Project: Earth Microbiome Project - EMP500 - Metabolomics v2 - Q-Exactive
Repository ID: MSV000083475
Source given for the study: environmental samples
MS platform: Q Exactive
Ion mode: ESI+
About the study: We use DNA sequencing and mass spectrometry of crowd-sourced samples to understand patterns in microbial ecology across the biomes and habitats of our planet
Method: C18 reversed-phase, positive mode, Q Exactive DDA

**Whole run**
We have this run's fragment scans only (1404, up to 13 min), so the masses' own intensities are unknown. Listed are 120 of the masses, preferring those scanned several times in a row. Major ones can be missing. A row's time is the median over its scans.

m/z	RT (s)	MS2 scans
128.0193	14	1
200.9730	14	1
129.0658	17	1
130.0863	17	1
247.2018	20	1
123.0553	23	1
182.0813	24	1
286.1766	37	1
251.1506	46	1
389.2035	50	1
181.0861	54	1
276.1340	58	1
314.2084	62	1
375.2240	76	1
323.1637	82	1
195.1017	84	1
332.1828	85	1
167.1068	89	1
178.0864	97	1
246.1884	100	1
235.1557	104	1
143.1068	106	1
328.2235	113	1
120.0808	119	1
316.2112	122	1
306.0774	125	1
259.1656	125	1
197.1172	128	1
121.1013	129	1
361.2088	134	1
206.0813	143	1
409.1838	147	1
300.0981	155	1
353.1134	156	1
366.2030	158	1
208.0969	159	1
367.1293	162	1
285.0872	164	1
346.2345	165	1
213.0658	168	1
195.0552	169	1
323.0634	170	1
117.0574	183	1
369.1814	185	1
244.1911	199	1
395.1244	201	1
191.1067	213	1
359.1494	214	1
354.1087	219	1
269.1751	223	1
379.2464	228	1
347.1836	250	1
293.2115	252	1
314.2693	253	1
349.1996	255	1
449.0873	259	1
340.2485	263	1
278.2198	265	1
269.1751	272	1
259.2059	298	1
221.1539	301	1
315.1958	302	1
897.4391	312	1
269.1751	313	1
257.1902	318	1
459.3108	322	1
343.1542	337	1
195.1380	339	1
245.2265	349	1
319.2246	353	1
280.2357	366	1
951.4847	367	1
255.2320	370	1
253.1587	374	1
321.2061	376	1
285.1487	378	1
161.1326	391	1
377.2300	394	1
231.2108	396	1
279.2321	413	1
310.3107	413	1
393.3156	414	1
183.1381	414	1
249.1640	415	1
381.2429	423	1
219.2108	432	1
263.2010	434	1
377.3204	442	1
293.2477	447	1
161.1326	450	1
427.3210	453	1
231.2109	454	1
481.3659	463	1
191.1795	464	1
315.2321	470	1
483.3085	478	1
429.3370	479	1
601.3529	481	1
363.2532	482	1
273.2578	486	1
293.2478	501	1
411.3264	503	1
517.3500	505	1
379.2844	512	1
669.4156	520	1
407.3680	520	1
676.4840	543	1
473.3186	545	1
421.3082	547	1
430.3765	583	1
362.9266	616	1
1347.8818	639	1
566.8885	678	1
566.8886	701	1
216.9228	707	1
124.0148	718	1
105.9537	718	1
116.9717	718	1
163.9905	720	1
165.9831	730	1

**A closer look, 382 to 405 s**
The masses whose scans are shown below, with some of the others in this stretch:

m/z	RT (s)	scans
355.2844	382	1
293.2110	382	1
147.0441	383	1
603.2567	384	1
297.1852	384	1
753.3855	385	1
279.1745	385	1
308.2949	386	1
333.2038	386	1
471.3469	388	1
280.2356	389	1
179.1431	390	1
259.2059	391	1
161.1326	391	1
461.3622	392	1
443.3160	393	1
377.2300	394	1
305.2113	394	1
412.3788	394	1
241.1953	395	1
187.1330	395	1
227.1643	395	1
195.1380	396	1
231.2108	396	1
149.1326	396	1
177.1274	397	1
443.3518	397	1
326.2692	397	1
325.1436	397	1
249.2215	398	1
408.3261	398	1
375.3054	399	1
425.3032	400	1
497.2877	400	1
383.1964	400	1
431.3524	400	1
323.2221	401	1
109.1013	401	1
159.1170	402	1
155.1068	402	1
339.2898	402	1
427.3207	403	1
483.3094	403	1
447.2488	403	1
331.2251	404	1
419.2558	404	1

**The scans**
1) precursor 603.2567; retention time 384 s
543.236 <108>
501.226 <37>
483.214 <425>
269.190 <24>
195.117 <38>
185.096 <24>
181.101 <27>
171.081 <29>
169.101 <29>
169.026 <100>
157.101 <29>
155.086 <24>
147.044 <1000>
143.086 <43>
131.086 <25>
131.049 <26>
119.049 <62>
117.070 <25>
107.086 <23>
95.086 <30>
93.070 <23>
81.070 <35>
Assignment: Losses from the precursor: C2H4O2 to 543.236. Tentative formulas, best first: C28H44O12P+ 0.34; C33H40NaO9+ 0.16. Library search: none.

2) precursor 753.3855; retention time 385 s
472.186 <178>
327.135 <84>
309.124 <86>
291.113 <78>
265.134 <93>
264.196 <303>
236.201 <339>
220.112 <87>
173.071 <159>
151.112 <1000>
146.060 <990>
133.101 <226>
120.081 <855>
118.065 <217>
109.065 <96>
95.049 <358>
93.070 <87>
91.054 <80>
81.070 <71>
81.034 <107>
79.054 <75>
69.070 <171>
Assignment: By mass alone: 151.112 C10H15O+, 120.081 C8H10N+, 118.065 C8H8N+, 109.065 C7H9O+, 95.049 C6H7O+, 93.070 C7H9+, 91.054 C7H7+, 81.070 C6H9+, 81.034 C5H5O+, 79.054 C6H7+, 69.070 C5H9+. No confident formula. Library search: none.

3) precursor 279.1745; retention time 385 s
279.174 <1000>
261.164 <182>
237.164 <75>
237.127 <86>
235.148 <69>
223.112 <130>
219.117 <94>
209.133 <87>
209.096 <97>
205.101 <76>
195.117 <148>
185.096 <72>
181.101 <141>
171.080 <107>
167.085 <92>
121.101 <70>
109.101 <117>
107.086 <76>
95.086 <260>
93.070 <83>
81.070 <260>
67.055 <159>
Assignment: The ion is C20H23O+. Confidence 0.99.
Peak formulas, by exact mass: m/z 279.174 precursor | m/z 261.164 C20H21+ loss of H2O | m/z 237.164 C18H21+ loss of C2H2O | m/z 237.127 C17H17O+ loss of C3H6 | m/z 235.148 C18H19+ loss of C2H4O | m/z 223.112 C16H15O+ loss of C4H8 | m/z 219.117 C17H15+ loss of C3H8O | m/z 209.133 C16H17+ loss of C4H6O | m/z 209.096 C15H13O+ loss of C5H10 | m/z 205.101 C16H13+ loss of C4H10O | m/z 195.117 C15H15+ loss of C5H8O | m/z 185.096 C13H13O+ loss of C7H10 | m/z 181.101 C14H13+ loss of C6H10O | m/z 171.080 C12H11O+ loss of C8H12 | m/z 167.085 C13H11+ loss of C7H12O | m/z 109.101 C8H13+ loss of C12H10O | m/z 107.086 C8H11+ loss of C12H12O | m/z 95.086 C7H11+ loss of C13H12O | m/z 93.070 C7H9+ loss of C13H14O | m/z 81.070 C6H9+ loss of C14H14O | m/z 67.055 C5H7+

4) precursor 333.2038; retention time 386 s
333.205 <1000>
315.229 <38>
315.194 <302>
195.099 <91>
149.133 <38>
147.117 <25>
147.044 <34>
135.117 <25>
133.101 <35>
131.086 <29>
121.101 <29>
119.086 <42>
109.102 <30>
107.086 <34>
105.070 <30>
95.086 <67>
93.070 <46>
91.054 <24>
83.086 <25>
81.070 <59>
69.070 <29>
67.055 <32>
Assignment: C18H30NaO4+; most likely C18H30O4 as [M+Na]+. No structure assigned. Confidence 0.94.
Peak formulas, by exact mass: m/z 333.205 precursor | m/z 315.194 C18H28NaO3+ loss of H2O | m/z 195.099 C9H16NaO3+ loss of C9H14O | m/z 149.133 C11H17+ loss of C7H13NaO4 | m/z 147.117 C11H15+ loss of C7H15NaO4 | m/z 147.044 C9H7O2+ | m/z 135.117 C10H15+ loss of C8H15NaO4 | m/z 131.086 C10H11+ | m/z 119.086 C9H11+ | m/z 109.102 C8H13+ | m/z 107.086 C8H11+ | m/z 105.070 C8H9+ | m/z 95.086 C7H11+ | m/z 93.070 C7H9+ | m/z 91.054 C7H7+ | m/z 83.086 C6H11+ | m/z 81.070 C6H9+ | m/z 69.070 C5H9+ | m/z 67.055 C5H7+

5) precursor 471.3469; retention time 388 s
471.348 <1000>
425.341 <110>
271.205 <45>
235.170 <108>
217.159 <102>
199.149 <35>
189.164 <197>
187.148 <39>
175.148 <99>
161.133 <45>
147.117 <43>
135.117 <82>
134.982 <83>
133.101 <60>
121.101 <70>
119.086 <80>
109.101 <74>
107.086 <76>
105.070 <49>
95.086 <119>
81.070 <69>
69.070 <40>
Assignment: C30H46O4, [M+H]+: enoxolone or an isomer (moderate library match). CC1(C(=O)O)CCC2(C)CCC3(C)C(=CC(=O)C4C5(C)CCC(O)C(C)(C)C5CCC43C)C2C1 Could also be CC1(C(=O)O)CCC2(C)CCC3(C)C(=C2C1)CC(=O)C1C2(C)CCC(O)C(C)(C)C2CCC13C.
Peak formulas, by exact mass: m/z 471.348 precursor | m/z 425.341 C29H45O2+ loss of CH2O2 | m/z 271.205 C19H27O+ | m/z 235.170 C15H23O2+ | m/z 217.159 C15H21O+ | m/z 199.149 C15H19+ | m/z 189.164 C14H21+ | m/z 175.148 C13H19+ | m/z 161.133 C12H17+ | m/z 147.117 C11H15+ | m/z 135.117 C10H15+ | m/z 119.086 C9H11+ | m/z 109.101 C8H13+ | m/z 107.086 C8H11+ | m/z 95.086 C7H11+ | m/z 81.070 C6H9+

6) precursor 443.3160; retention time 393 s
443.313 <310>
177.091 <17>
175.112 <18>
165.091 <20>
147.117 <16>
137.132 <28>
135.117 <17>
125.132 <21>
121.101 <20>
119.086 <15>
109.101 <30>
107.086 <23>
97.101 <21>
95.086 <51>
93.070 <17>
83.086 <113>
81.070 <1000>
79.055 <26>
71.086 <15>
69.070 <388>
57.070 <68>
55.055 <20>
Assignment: C28H43O4+; most likely C28H42O4 as [M+H]+. No structure assigned. Confidence 0.85.
Peak formulas, by exact mass: m/z 443.313 precursor | m/z 95.086 C7H11+ | m/z 83.086 C6H11+ | m/z 81.070 C6H9+ | m/z 69.070 C5H9+ | m/z 57.070 C4H9+

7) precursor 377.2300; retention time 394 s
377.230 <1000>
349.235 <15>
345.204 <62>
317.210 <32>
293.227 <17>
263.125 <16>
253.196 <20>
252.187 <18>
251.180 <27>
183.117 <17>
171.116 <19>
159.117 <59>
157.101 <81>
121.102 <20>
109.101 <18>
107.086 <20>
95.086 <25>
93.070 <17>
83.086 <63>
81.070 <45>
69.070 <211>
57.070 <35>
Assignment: C20H34NaO5+; most likely C20H34O5 as [M+Na]+. No structure assigned. Confidence 0.91.
Peak formulas, by exact mass: m/z 377.230 precursor | m/z 349.235 C19H34NaO4+ loss of CO | m/z 345.204 C19H30NaO4+ loss of CH4O | m/z 317.210 C18H30NaO3+ loss of C2H4O2 | m/z 263.125 C13H20NaO4+ loss of C7H14O | m/z 253.196 C19H25+ | m/z 251.180 C19H23+ | m/z 183.117 C14H15+ | m/z 171.116 C13H15+ | m/z 159.117 C12H15+ | m/z 157.101 C12H13+ | m/z 109.101 C8H13+ | m/z 107.086 C8H11+ | m/z 95.086 C7H11+ | m/z 93.070 C7H9+ | m/z 83.086 C6H11+ | m/z 81.070 C6H9+ | m/z 69.070 C5H9+ | m/z 57.070 C4H9+

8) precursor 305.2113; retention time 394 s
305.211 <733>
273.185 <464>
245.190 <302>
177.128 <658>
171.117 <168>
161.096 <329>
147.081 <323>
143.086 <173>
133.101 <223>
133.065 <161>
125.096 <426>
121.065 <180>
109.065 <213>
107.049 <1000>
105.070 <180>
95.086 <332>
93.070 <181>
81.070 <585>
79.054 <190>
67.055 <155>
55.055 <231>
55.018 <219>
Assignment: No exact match. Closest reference: FA 18:3;O2 ([M+H-H2O]+ 293.2111), shifted by +12.0000 (+C). That gives C19H29O3+. The formula is firmer than the structure.
Peak formulas, by exact mass: m/z 305.211 precursor | m/z 177.128 C12H17O+ loss of C7H12O2 | m/z 171.117 C13H15+ loss of C6H14O3 | m/z 161.096 C11H13O+ loss of C8H16O2 | m/z 147.081 C10H11O+ loss of C9H18O2 | m/z 143.086 C11H11+ loss of C8H18O3 | m/z 133.065 C9H9O+ loss of C10H20O2 | m/z 125.096 C8H13O+ loss of C11H16O2 | m/z 121.065 C8H9O+ loss of C11H20O2 | m/z 109.065 C7H9O+ loss of C12H20O2 | m/z 107.049 C7H7O+ loss of C12H22O2 | m/z 105.070 C8H9+ | m/z 95.086 C7H11+ | m/z 93.070 C7H9+ | m/z 81.070 C6H9+ | m/z 79.054 C6H7+ | m/z 67.055 C5H7+ | m/z 55.055 C4H7+ | m/z 55.018 C3H3O+

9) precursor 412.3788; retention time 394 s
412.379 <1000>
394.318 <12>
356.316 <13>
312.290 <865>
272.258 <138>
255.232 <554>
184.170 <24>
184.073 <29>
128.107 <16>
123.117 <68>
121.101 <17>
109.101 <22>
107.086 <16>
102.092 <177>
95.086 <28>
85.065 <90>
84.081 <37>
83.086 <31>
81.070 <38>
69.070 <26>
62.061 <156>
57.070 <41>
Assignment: C25H50NO3+; most likely C25H49NO3 as [M+H]+. No structure assigned. Confidence 0.89.
Candidates for C25H49NO3 [M+H]+, with the chance of each: CCCCCCCCCCCCCC(=O)OCCN1C(C)(C)CC(O)CC1(C)C (in silico): 0.18 | other: 0.82
Peak formulas, by exact mass: m/z 412.379 precursor | m/z 312.290 C19H38NO2+ loss of C6H12O | m/z 272.258 C16H34NO2+ loss of C9H16O | m/z 255.232 C16H31O2+ loss of C9H19NO | m/z 123.117 C9H15+ | m/z 102.092 C5H12NO+ | m/z 85.065 C5H9O+ | m/z 84.081 C5H10N+ | m/z 81.070 C6H9+ | m/z 62.061 C2H8NO+ | m/z 57.070 C4H9+

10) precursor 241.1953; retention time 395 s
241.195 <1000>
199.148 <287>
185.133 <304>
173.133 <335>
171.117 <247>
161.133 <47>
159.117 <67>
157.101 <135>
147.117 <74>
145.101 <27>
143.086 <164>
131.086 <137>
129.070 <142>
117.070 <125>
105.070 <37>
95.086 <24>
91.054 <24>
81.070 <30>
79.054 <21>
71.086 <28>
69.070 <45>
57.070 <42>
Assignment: The ion is C18H25+. Confidence 0.99.
Peak formulas, by exact mass: m/z 241.195 precursor | m/z 199.148 C15H19+ loss of C3H6 | m/z 185.133 C14H17+ loss of C4H8 | m/z 173.133 C13H17+ loss of C5H8 | m/z 171.117 C13H15+ loss of C5H10 | m/z 161.133 C12H17+ loss of C6H8 | m/z 159.117 C12H15+ loss of C6H10 | m/z 157.101 C12H13+ loss of C6H12 | m/z 147.117 C11H15+ loss of C7H10 | m/z 145.101 C11H13+ loss of C7H12 | m/z 143.086 C11H11+ loss of C7H14 | m/z 131.086 C10H11+ loss of C8H14 | m/z 129.070 C10H9+ loss of C8H16 | m/z 117.070 C9H9+ loss of C9H16 | m/z 105.070 C8H9+ loss of C10H16 | m/z 95.086 C7H11+ loss of C11H14 | m/z 91.054 C7H7+ loss of C11H18 | m/z 81.070 C6H9+ loss of C12H16 | m/z 79.054 C6H7+ loss of C12H18 | m/z 71.086 C5H11+ loss of C13H14 | m/z 69.070 C5H9+ loss of C13H16 | m/z 57.070 C4H9+ loss of C14H16

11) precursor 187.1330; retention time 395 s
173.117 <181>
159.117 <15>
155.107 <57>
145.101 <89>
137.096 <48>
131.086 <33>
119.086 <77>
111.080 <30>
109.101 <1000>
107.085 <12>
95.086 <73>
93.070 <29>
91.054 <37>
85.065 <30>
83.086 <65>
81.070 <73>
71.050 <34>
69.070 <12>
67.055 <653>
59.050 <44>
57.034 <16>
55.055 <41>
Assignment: C10H19O3+; most likely C10H18O3 as [M+H]+. No structure assigned. Confidence 0.99.
Candidates for C10H18O3 [M+H]+, with the chance of each: Methyl 9-oxononanoate, COC(=O)CCCCCCCC=O: 0.18 | other: 0.82
Peak formulas, by exact mass: m/z 173.117 C9H17O3+ loss of CH2 | m/z 155.107 C9H15O2+ loss of CH4O | m/z 137.096 C9H13O+ | m/z 119.086 C9H11+ | m/z 109.101 C8H13+ loss of C2H6O3 | m/z 95.086 C7H11+ loss of C3H8O3 | m/z 83.086 C6H11+ loss of C4H8O3 | m/z 81.070 C6H9+ loss of C4H10O3 | m/z 67.055 C5H7+ loss of C5H12O3 | m/z 59.050 C3H7O+ loss of C7H12O2 | m/z 55.055 C4H7+ loss of C6H12O3

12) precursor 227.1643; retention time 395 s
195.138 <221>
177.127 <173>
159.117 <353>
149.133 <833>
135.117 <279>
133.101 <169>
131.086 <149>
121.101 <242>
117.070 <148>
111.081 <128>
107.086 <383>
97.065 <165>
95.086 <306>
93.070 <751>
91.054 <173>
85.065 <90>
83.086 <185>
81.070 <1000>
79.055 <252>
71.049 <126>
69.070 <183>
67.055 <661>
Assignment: C13H23O3+; most likely C13H22O3 as [M+H]+. No structure assigned. Confidence 0.78. Class: Fatty Acyls.
Peak formulas, by exact mass: m/z 195.138 C12H19O2+ loss of CH4O | m/z 177.127 C12H17O+ | m/z 159.117 C12H15+ | m/z 149.133 C11H17+ loss of C2H6O3 | m/z 135.117 C10H15+ loss of C3H8O3 | m/z 131.086 C10H11+ | m/z 117.070 C9H9+ | m/z 111.081 C7H11O+ loss of C6H12O2 | m/z 107.086 C8H11+ loss of C5H12O3 | m/z 97.065 C6H9O+ loss of C7H14O2 | m/z 95.086 C7H11+ loss of C6H12O3 | m/z 93.070 C7H9+ loss of C6H14O3 | m/z 91.054 C7H7+ | m/z 85.065 C5H9O+ loss of C8H14O2 | m/z 83.086 C6H11+ loss of C7H12O3 | m/z 81.070 C6H9+ loss of C7H14O3 | m/z 79.055 C6H7+ loss of C7H16O3 | m/z 71.049 C4H7O+ loss of C9H16O2 | m/z 69.070 C5H9+ loss of C8H14O3 | m/z 67.055 C5H7+ loss of C8H16O3

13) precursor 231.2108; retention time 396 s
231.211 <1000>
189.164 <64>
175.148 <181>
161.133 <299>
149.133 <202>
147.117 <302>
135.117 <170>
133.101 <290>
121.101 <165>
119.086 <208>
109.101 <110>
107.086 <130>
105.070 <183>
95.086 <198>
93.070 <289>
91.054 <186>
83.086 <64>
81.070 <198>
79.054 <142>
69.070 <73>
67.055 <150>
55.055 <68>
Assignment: The ion is C17H27+. Confidence 1.00.
Peak formulas, by exact mass: m/z 231.211 precursor | m/z 189.164 C14H21+ loss of C3H6 | m/z 175.148 C13H19+ loss of C4H8 | m/z 161.133 C12H17+ loss of C5H10 | m/z 149.133 C11H17+ loss of C6H10 | m/z 147.117 C11H15+ loss of C6H12 | m/z 135.117 C10H15+ loss of C7H12 | m/z 119.086 C9H11+ loss of C8H16 | m/z 109.101 C8H13+ loss of C9H14 | m/z 107.086 C8H11+ loss of C9H16 | m/z 105.070 C8H9+ loss of C9H18 | m/z 95.086 C7H11+ loss of C10H16 | m/z 93.070 C7H9+ loss of C10H18 | m/z 91.054 C7H7+ loss of C10H20 | m/z 83.086 C6H11+ loss of C11H16 | m/z 81.070 C6H9+ loss of C11H18 | m/z 79.054 C6H7+ loss of C11H20 | m/z 69.070 C5H9+ loss of C12H18 | m/z 67.055 C5H7+ loss of C12H20 | m/z 55.055 C4H7+ loss of C13H20

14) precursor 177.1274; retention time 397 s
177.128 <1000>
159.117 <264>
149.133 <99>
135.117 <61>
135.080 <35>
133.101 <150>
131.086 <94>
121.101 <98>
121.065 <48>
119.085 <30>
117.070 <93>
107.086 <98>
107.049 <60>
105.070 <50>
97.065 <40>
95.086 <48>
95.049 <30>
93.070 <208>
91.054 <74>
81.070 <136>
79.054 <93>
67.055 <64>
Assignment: The ion is C12H17O+. Confidence 1.00.
Peak formulas, by exact mass: m/z 177.128 precursor | m/z 159.117 C12H15+ loss of H2O | m/z 149.133 C11H17+ loss of CO | m/z 135.117 C10H15+ loss of C2H2O | m/z 135.080 C9H11O+ loss of C3H6 | m/z 131.086 C10H11+ loss of C2H6O | m/z 121.065 C8H9O+ loss of C4H8 | m/z 119.085 C9H11+ loss of C3H6O | m/z 117.070 C9H9+ loss of C3H8O | m/z 107.086 C8H11+ loss of C4H6O | m/z 107.049 C7H7O+ loss of C5H10 | m/z 105.070 C8H9+ loss of C4H8O | m/z 97.065 C6H9O+ loss of C6H8 | m/z 95.086 C7H11+ loss of C5H6O | m/z 95.049 C6H7O+ loss of C6H10 | m/z 93.070 C7H9+ loss of C5H8O | m/z 91.054 C7H7+ loss of C5H10O | m/z 81.070 C6H9+ loss of C6H8O | m/z 79.054 C6H7+ loss of C6H10O | m/z 67.055 C5H7+ loss of C7H10O

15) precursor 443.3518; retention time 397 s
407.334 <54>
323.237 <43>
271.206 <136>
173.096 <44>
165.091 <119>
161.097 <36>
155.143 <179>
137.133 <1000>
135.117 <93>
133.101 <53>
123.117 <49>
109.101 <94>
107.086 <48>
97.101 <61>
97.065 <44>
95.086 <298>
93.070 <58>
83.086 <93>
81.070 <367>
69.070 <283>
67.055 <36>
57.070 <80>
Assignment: The ion is C29H47O3+. Confidence 1.00.
Peak formulas, by exact mass: m/z 271.206 C19H27O+ loss of C10H20O2 | m/z 173.096 C12H13O+ | m/z 165.091 C10H13O2+ | m/z 155.143 C10H19O+ | m/z 137.133 C10H17+ | m/z 135.117 C10H15+ | m/z 123.117 C9H15+ | m/z 109.101 C8H13+ | m/z 107.086 C8H11+ | m/z 97.101 C7H13+ | m/z 97.065 C6H9O+ | m/z 95.086 C7H11+ | m/z 93.070 C7H9+ | m/z 83.086 C6H11+ | m/z 81.070 C6H9+ | m/z 69.070 C5H9+ | m/z 57.070 C4H9+

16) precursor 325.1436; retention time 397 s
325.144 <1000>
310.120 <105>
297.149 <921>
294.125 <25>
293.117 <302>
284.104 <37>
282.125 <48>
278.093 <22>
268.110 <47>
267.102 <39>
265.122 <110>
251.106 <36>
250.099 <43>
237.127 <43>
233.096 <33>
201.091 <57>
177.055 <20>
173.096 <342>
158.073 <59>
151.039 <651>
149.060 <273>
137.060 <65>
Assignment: The ion is C20H21O4+. Confidence 1.00.
Peak formulas, by exact mass: m/z 325.144 precursor | m/z 310.120 C19H18O4+• | m/z 297.149 C19H21O3+ loss of CO | m/z 293.117 C19H17O3+ loss of CH4O | m/z 267.102 C17H15O3+ loss of C3H6O | m/z 265.122 C18H17O2+ loss of C2H4O2 | m/z 237.127 C17H17O+ loss of C3H4O3 | m/z 201.091 C13H13O2+ loss of C7H8O2 | m/z 173.096 C12H13O+ loss of C8H8O3 | m/z 151.039 C8H7O3+ loss of C12H14O | m/z 149.060 C9H9O2+ loss of C11H12O2 | m/z 137.060 C8H9O2+ loss of C12H12O2

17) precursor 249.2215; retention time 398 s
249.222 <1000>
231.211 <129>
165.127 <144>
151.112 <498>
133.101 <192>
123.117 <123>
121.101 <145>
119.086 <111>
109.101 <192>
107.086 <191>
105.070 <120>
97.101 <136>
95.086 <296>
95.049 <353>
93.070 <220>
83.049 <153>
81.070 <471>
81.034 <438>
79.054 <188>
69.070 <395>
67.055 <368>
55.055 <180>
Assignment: The ion is C17H29O+. Confidence 1.00.
Peak formulas, by exact mass: m/z 249.222 precursor | m/z 231.211 C17H27+ loss of H2O | m/z 165.127 C11H17O+ loss of C6H12 | m/z 151.112 C10H15O+ loss of C7H14 | m/z 123.117 C9H15+ loss of C8H14O | m/z 119.086 C9H11+ loss of C8H18O | m/z 109.101 C8H13+ loss of C9H16O | m/z 107.086 C8H11+ loss of C9H18O | m/z 105.070 C8H9+ loss of C9H20O | m/z 97.101 C7H13+ loss of C10H16O | m/z 95.086 C7H11+ loss of C10H18O | m/z 95.049 C6H7O+ loss of C11H22 | m/z 93.070 C7H9+ loss of C10H20O | m/z 83.049 C5H7O+ loss of C12H22 | m/z 81.070 C6H9+ loss of C11H20O | m/z 81.034 C5H5O+ loss of C12H24 | m/z 79.054 C6H7+ loss of C11H22O | m/z 69.070 C5H9+ loss of C12H20O | m/z 67.055 C5H7+ loss of C12H22O | m/z 55.055 C4H7+ loss of C13H22O

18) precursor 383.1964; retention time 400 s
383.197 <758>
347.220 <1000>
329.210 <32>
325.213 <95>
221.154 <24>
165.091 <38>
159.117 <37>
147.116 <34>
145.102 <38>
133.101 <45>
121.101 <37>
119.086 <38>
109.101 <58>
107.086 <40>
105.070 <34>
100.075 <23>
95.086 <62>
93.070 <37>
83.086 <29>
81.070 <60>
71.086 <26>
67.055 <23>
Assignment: C19H33ClNaO4+; most likely C19H33ClO4 as [M+Na]+. No structure assigned. Confidence 0.94.
Peak formulas, by exact mass: m/z 383.197 precursor | m/z 347.220 C19H32NaO4+ loss of HCl | m/z 109.101 C8H13+ | m/z 107.086 C8H11+ | m/z 95.086 C7H11+ | m/z 81.070 C6H9+

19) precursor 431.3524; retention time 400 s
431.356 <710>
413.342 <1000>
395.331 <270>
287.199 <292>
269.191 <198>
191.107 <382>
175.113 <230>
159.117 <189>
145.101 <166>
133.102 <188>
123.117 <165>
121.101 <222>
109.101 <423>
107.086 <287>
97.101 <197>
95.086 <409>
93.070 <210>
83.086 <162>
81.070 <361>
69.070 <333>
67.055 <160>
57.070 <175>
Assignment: Losses from the precursor: H2O to 413.342, 2 H2O to 395.331. By mass alone: 159.117 C12H15+, 145.101 C11H13+, 123.117 C9H15+, 109.101 C8H13+, 107.086 C8H11+, 97.101 C7H13+, 95.086 C7H11+, 93.070 C7H9+, 83.086 C6H11+, 81.070 C6H9+, 69.070 C5H9+, 67.055 C5H7+. No confident formula. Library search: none.

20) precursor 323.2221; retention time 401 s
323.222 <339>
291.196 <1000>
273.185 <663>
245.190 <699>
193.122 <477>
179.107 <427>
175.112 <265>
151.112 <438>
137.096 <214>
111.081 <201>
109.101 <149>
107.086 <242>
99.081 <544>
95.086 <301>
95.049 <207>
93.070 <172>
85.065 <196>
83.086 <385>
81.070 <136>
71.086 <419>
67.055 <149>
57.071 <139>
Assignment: The ion is C19H31O4+. Confidence 1.00.
Peak formulas, by exact mass: m/z 323.222 precursor | m/z 291.196 C18H27O3+ loss of CH4O | m/z 273.185 C18H25O2+ | m/z 245.190 C17H25O+ loss of C2H6O3 | m/z 193.122 C12H17O2+ loss of C7H14O2 | m/z 179.107 C11H15O2+ loss of C8H16O2 | m/z 175.112 C12H15O+ loss of C7H16O3 | m/z 151.112 C10H15O+ loss of C9H16O3 | m/z 137.096 C9H13O+ loss of C10H18O3 | m/z 111.081 C7H11O+ | m/z 109.101 C8H13+ | m/z 107.086 C8H11+ | m/z 99.081 C6H11O+ | m/z 95.086 C7H11+ | m/z 95.049 C6H7O+ | m/z 93.070 C7H9+ | m/z 85.065 C5H9O+ | m/z 83.086 C6H11+ | m/z 81.070 C6H9+ | m/z 71.086 C5H11+

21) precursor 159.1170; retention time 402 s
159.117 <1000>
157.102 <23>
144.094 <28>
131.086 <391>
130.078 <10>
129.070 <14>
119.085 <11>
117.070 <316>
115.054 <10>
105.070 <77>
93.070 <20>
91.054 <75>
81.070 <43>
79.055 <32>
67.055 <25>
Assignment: The ion is C12H15+. Confidence 1.00.
Peak formulas, by exact mass: m/z 159.117 precursor | m/z 131.086 C10H11+ loss of C2H4 | m/z 117.070 C9H9+ loss of C3H6 | m/z 105.070 C8H9+ loss of C4H6 | m/z 93.070 C7H9+ loss of C5H6 | m/z 91.054 C7H7+ loss of C5H8 | m/z 81.070 C6H9+ loss of C6H6 | m/z 79.055 C6H7+ loss of C6H8 | m/z 67.055 C5H7+ loss of C7H8

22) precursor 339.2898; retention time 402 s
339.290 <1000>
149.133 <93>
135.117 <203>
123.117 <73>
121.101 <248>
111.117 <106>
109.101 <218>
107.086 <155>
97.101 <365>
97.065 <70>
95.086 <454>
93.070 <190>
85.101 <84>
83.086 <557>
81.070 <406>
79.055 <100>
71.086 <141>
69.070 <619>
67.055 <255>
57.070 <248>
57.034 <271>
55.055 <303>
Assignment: The ion is C21H39O3+. Confidence 1.00. Class: Glycerolipids.
Peak formulas, by exact mass: m/z 339.290 precursor | m/z 149.133 C11H17+ loss of C10H22O3 | m/z 135.117 C10H15+ | m/z 123.117 C9H15+ | m/z 111.117 C8H15+ | m/z 109.101 C8H13+ | m/z 107.086 C8H11+ | m/z 97.101 C7H13+ | m/z 97.065 C6H9O+ | m/z 95.086 C7H11+ | m/z 93.070 C7H9+ | m/z 85.101 C6H13+ | m/z 83.086 C6H11+ | m/z 81.070 C6H9+ | m/z 79.055 C6H7+ | m/z 71.086 C5H11+ | m/z 69.070 C5H9+ | m/z 67.055 C5H7+ | m/z 57.070 C4H9+ | m/z 57.034 C3H5O+ | m/z 55.055 C4H7+

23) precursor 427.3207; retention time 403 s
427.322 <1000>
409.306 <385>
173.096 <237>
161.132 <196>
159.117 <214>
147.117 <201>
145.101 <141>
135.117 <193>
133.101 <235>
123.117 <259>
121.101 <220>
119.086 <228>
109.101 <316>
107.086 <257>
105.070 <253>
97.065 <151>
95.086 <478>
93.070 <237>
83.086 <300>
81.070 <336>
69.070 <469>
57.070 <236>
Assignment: The ion is C28H43O3+. Confidence 0.98.
Peak formulas, by exact mass: m/z 427.322 precursor | m/z 173.096 C12H13O+ | m/z 161.132 C12H17+ | m/z 159.117 C12H15+ | m/z 147.117 C11H15+ | m/z 145.101 C11H13+ | m/z 135.117 C10H15+ | m/z 123.117 C9H15+ | m/z 119.086 C9H11+ | m/z 109.101 C8H13+ | m/z 107.086 C8H11+ | m/z 105.070 C8H9+ | m/z 97.065 C6H9O+ | m/z 95.086 C7H11+ | m/z 93.070 C7H9+ | m/z 83.086 C6H11+ | m/z 81.070 C6H9+ | m/z 69.070 C5H9+ | m/z 57.070 C4H9+

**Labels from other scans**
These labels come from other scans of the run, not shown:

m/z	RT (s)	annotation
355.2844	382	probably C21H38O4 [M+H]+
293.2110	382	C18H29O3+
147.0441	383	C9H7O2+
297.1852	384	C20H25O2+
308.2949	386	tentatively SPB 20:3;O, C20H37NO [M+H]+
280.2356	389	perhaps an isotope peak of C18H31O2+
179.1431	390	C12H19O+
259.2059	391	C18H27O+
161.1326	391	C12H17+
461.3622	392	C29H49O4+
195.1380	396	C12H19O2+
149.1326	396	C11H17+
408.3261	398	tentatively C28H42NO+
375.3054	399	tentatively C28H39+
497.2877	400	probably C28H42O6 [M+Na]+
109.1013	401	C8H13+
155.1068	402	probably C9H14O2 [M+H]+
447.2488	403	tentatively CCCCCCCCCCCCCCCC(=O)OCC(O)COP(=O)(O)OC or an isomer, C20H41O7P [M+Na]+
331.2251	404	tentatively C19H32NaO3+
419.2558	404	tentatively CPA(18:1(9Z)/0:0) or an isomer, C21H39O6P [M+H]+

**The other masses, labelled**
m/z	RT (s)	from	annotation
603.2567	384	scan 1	unknown
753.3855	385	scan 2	unknown
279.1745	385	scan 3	C20H23O+
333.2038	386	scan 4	probably C18H30O4 [M+Na]+
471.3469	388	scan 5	tentatively enoxolone or an isomer, C30H46O4 [M+H]+
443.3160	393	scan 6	probably C28H42O4 [M+H]+
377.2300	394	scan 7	probably C20H34O5 [M+Na]+
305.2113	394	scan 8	C19H29O3+
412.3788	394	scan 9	probably C25H49NO3 [M+H]+
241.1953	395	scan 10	C18H25+
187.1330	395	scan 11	probably C10H18O3 [M+H]+
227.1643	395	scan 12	probably C13H22O3 [M+H]+
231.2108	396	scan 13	C17H27+
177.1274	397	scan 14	C12H17O+
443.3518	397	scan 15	C29H47O3+
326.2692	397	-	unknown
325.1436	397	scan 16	C20H21O4+
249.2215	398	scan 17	C17H29O+
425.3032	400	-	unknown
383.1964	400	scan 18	probably C19H33ClO4 [M+Na]+
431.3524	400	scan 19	unknown
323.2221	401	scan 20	C19H31O4+
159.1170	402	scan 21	C12H15+
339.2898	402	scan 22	C21H39O3+
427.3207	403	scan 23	C28H43O3+
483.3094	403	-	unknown